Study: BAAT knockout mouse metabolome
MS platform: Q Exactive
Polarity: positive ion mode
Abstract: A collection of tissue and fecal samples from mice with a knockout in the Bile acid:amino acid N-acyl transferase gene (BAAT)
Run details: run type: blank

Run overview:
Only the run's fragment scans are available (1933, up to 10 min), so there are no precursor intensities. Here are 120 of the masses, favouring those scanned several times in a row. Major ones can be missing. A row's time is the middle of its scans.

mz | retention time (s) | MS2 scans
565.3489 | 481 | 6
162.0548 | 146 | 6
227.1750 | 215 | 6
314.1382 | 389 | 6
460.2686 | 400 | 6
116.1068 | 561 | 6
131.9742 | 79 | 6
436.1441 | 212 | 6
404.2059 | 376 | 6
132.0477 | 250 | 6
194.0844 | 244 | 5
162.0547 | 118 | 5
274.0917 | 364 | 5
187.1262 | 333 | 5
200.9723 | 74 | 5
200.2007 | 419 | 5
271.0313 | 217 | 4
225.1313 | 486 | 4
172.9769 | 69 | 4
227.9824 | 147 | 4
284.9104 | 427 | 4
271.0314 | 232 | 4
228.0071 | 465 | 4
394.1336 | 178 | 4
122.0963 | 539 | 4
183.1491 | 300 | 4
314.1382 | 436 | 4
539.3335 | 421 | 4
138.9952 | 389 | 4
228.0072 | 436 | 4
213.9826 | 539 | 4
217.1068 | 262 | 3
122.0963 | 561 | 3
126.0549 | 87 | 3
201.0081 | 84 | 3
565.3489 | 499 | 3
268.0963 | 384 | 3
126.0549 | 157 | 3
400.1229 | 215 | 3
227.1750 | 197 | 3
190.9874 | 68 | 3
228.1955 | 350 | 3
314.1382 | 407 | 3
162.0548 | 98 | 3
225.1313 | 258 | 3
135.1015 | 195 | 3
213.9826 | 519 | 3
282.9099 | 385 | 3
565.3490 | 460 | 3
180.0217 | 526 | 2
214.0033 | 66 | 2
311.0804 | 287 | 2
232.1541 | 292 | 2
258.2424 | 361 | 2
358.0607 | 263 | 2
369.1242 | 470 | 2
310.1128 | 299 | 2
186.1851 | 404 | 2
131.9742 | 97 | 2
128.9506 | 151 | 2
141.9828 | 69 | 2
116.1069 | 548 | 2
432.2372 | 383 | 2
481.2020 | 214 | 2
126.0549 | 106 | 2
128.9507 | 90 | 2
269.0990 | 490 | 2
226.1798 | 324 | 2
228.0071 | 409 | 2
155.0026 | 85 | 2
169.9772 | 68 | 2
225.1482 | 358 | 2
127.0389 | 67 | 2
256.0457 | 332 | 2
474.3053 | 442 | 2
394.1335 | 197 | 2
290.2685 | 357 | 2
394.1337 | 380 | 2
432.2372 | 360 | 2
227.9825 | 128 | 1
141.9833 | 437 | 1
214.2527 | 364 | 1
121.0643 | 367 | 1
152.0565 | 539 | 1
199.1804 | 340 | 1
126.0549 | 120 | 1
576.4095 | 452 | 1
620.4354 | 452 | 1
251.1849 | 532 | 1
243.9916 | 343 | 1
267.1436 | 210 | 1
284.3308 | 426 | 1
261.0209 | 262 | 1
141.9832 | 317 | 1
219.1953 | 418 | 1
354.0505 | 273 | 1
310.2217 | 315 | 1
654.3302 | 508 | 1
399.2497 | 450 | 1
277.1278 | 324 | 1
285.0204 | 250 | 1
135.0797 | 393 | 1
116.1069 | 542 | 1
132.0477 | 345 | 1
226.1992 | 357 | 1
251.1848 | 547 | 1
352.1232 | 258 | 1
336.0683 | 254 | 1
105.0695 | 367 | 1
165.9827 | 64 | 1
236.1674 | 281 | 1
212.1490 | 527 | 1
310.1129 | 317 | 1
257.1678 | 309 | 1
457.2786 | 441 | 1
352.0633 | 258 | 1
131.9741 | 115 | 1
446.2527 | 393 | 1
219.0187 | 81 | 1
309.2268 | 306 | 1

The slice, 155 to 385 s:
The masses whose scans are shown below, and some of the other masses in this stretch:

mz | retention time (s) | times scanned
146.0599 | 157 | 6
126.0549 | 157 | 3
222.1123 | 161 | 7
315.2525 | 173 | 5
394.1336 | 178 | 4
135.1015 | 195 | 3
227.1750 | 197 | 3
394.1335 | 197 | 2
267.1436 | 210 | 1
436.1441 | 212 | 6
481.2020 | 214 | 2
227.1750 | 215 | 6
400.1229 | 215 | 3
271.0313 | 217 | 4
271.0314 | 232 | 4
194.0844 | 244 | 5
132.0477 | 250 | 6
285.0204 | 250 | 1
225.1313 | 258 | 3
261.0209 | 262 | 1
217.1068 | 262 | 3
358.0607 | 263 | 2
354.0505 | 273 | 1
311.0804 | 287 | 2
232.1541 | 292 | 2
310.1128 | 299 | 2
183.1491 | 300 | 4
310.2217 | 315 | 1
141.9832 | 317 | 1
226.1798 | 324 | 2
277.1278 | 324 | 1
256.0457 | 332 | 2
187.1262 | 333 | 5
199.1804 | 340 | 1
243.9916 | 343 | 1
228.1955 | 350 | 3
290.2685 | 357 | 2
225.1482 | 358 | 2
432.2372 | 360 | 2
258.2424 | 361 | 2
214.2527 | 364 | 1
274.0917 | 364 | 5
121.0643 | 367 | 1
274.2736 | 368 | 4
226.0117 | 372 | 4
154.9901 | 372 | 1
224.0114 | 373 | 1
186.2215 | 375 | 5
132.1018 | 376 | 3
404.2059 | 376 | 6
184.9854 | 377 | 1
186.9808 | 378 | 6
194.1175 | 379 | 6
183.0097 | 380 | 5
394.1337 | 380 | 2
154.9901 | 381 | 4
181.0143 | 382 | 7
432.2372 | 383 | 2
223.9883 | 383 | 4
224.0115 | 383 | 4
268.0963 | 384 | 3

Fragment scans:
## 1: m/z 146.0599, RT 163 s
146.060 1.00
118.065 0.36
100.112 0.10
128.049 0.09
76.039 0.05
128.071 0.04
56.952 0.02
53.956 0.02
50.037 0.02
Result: Ion formula C9H8NO+; adduct and structure open.
Assigned peaks: 118.065 C8H8N+ (CO lost) | 128.049 C9H6N+ (H2O lost) | 146.060 C9H8NO+ precursor

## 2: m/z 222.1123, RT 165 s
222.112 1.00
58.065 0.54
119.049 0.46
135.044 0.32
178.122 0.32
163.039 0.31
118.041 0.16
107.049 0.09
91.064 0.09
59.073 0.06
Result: Ion formula C12H16NO3+; adduct and structure open.
Assigned peaks: 58.065 C3H8N+ | 107.049 C7H7O+ | 118.041 C8H6O+• | 119.049 C8H7O+ | 135.044 C8H7O2+ (C4H9NO lost) | 163.039 C9H7O3+ (C3H9N lost) | 178.122 C11H16NO+ (CO2 lost) | 222.112 C12H16NO3+ precursor

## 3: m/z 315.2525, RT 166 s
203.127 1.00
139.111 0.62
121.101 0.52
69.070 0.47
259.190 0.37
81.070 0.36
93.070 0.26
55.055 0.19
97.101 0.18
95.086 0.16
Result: [M+H]+ of Dibutyl sebacate (C18H34O4); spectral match. CCCCOC(=O)CCCCCCCCC(=O)OCCCC No standard was run, so an isomer is possible. Class: Fatty Acyls.
Assigned peaks: 55.055 C4H7+ | 69.070 C5H9+ | 81.070 C6H9+ | 93.070 C7H9+ | 95.086 C7H11+ | 97.101 C7H13+ | 121.101 C9H13+ | 139.111 C9H15O+ | 203.127 C10H19O4+ | 259.190 C14H27O4+ (*OC(=O)CCCCCCCCC(=O)OCCCC)

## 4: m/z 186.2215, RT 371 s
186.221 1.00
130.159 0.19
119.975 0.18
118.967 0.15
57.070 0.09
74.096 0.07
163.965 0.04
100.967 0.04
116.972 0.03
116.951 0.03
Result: Ion formula C12H28N+; adduct and structure open.

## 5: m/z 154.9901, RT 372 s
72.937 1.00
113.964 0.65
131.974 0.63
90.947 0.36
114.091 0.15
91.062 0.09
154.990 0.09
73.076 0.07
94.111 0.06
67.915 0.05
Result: Likely inorganic or metal-containing ion.

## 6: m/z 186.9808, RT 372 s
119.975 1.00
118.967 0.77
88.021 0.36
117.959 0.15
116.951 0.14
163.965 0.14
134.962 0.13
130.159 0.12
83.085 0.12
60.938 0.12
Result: Likely inorganic or metal-containing ion.

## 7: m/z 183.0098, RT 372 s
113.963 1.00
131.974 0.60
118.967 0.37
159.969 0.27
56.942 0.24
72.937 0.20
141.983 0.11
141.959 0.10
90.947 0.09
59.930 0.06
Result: Likely inorganic or metal-containing ion.

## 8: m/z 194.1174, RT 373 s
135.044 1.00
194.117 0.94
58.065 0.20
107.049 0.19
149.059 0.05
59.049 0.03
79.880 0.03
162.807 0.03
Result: Tentatively (4-carboxyphenyl)methyl-trimethylazanium, C[N+](C)(C)Cc1ccc(C(=O)O)cc1 (C11H16NO2, [M]+).
Candidates for C11H16NO2 [M]+, with the chance of each: (4-carboxyphenyl)methyl-trimethylazanium, C[N+](C)(C)Cc1ccc(C(=O)O)cc1 (57%) | (3-carboxyphenyl)methyl-trimethylazanium, C[N+](C)(C)Cc1cccc(C(=O)O)c1 (6%) | none of these (37%)
Assigned peaks: 58.065 C3H8N+ | 107.049 C7H7O+ (C4H9NO lost) | 135.044 C8H7O2+ (C3H9N lost) | 149.059 C9H9O2+ (C2H7N lost) | 194.117 C11H16NO2+ precursor

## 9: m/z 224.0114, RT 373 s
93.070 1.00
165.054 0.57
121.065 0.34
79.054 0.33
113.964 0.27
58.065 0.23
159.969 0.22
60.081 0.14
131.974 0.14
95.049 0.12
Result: Formula: undetermined. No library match.

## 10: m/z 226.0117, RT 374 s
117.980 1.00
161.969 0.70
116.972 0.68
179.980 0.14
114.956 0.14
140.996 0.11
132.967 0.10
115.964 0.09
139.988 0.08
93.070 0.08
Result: Likely inorganic or metal-containing ion.

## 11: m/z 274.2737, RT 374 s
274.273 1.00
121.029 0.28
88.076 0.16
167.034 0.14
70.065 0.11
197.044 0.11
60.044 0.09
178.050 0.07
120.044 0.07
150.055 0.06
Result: Ion formula C16H36NO2+; adduct and structure open.

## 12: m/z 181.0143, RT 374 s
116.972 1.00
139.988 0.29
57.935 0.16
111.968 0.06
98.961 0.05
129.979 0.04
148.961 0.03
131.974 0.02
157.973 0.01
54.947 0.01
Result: Likely inorganic or metal-containing ion.

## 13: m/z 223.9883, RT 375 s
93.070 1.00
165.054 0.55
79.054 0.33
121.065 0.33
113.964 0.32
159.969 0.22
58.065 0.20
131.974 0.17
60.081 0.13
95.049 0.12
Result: Likely inorganic or metal-containing ion. A better scan would help confirm this.

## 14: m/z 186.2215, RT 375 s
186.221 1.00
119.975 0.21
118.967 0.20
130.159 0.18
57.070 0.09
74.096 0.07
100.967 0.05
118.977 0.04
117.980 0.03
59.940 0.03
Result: Ion formula C12H28N+; adduct and structure open.

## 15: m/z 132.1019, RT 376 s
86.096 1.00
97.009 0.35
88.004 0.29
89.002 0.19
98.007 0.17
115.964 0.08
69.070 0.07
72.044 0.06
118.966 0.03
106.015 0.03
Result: Likely formula C6H13NO2 ([M+H]+, ion C6H14NO2+). Much of the strong signal is not assigned to this ion.

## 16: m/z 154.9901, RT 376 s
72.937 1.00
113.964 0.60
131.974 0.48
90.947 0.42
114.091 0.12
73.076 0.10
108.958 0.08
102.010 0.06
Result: Likely inorganic or metal-containing ion.

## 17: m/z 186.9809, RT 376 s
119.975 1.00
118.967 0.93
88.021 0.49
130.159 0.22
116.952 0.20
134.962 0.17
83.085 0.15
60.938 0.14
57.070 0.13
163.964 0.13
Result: Likely inorganic or metal-containing ion.

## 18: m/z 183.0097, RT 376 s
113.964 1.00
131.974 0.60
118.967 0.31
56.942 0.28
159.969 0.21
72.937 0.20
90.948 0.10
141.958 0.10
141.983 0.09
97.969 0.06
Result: Likely inorganic or metal-containing ion.

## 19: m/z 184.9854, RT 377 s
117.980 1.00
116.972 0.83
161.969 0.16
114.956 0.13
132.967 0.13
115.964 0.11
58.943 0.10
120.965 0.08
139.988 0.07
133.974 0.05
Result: Likely inorganic or metal-containing ion.

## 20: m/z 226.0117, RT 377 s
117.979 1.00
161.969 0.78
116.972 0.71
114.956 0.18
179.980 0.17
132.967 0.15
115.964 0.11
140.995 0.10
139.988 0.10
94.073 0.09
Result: Likely inorganic or metal-containing ion.

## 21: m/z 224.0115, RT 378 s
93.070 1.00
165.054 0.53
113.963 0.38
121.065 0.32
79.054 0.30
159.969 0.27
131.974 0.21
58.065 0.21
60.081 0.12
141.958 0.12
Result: Formula: undetermined. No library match.

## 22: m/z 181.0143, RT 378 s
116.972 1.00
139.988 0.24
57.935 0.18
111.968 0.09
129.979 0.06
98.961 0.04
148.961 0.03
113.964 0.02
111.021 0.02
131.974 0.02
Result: Likely inorganic or metal-containing ion.

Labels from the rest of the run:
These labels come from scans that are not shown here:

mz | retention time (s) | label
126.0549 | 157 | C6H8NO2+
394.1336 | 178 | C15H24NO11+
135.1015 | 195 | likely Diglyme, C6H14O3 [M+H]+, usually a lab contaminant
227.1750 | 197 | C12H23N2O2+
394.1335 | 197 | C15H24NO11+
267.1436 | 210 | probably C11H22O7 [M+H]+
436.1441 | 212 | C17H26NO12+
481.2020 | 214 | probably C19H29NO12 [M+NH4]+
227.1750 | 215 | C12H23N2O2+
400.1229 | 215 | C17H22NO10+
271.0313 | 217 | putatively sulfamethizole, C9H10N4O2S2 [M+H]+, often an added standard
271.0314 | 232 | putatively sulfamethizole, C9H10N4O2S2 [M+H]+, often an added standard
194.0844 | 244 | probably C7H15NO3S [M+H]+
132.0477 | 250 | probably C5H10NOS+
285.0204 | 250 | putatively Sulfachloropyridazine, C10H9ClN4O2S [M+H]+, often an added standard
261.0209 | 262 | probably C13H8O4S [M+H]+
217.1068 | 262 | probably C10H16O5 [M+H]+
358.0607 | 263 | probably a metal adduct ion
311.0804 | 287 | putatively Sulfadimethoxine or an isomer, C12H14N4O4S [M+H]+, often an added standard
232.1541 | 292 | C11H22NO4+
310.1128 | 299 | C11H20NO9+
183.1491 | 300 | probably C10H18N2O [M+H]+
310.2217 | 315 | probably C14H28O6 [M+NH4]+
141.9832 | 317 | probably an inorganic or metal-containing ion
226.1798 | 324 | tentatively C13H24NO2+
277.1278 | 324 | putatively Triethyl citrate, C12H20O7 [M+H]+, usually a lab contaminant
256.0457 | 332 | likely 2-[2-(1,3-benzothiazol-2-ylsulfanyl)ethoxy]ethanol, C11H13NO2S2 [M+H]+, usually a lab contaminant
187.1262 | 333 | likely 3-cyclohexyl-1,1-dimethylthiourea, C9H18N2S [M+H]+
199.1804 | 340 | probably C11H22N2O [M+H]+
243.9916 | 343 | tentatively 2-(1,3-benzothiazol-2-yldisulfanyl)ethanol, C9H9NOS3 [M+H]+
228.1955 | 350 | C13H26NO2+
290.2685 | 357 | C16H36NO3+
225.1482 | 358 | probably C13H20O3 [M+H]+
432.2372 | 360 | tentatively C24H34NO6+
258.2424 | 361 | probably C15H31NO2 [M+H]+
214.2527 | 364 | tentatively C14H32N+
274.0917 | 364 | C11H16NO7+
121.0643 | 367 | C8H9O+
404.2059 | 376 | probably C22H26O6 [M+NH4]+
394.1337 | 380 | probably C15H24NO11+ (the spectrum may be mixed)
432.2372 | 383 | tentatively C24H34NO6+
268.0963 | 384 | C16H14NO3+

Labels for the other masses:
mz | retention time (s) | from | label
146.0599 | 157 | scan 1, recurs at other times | C9H8NO+ (perhaps background, or a peak's tail)
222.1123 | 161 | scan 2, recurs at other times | C12H16NO3+ (perhaps background, or a peak's tail)
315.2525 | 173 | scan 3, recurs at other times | putatively Dibutyl sebacate, C18H34O4 [M+H]+, usually a lab contaminant (perhaps background, or a peak's tail)
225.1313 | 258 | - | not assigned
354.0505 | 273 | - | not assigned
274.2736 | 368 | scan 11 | probably C16H36NO2+
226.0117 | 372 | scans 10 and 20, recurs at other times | probably an inorganic or metal-containing ion (perhaps background, or a peak's tail)
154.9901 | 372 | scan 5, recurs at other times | probably an inorganic or metal-containing ion (perhaps background, or a peak's tail)
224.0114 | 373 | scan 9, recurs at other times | not assigned (perhaps background, or a peak's tail)
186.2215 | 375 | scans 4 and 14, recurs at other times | probably C12H28N+ (perhaps background, or a peak's tail)
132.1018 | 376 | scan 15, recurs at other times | probably C6H13NO2 [M+H]+ (the spectrum may be mixed) (perhaps background, or a peak's tail)
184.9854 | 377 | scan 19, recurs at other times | probably an inorganic or metal-containing ion (perhaps background, or a peak's tail)
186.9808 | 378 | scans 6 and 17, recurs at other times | probably an inorganic or metal-containing ion (perhaps background, or a peak's tail)
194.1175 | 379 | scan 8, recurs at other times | tentatively (4-carboxyphenyl)methyl-trimethylazanium, C11H16NO2 [M]+, usually a lab contaminant (perhaps background, or a peak's tail)
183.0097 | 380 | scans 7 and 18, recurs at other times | probably an inorganic or metal-containing ion (perhaps background, or a peak's tail)
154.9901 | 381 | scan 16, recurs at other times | probably an inorganic or metal-containing ion (perhaps background, or a peak's tail)
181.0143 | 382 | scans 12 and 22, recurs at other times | probably an inorganic or metal-containing ion (perhaps background, or a peak's tail)
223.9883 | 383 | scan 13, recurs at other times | probably an inorganic or metal-containing ion (perhaps background, or a peak's tail)
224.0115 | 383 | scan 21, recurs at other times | not assigned (perhaps background, or a peak's tail)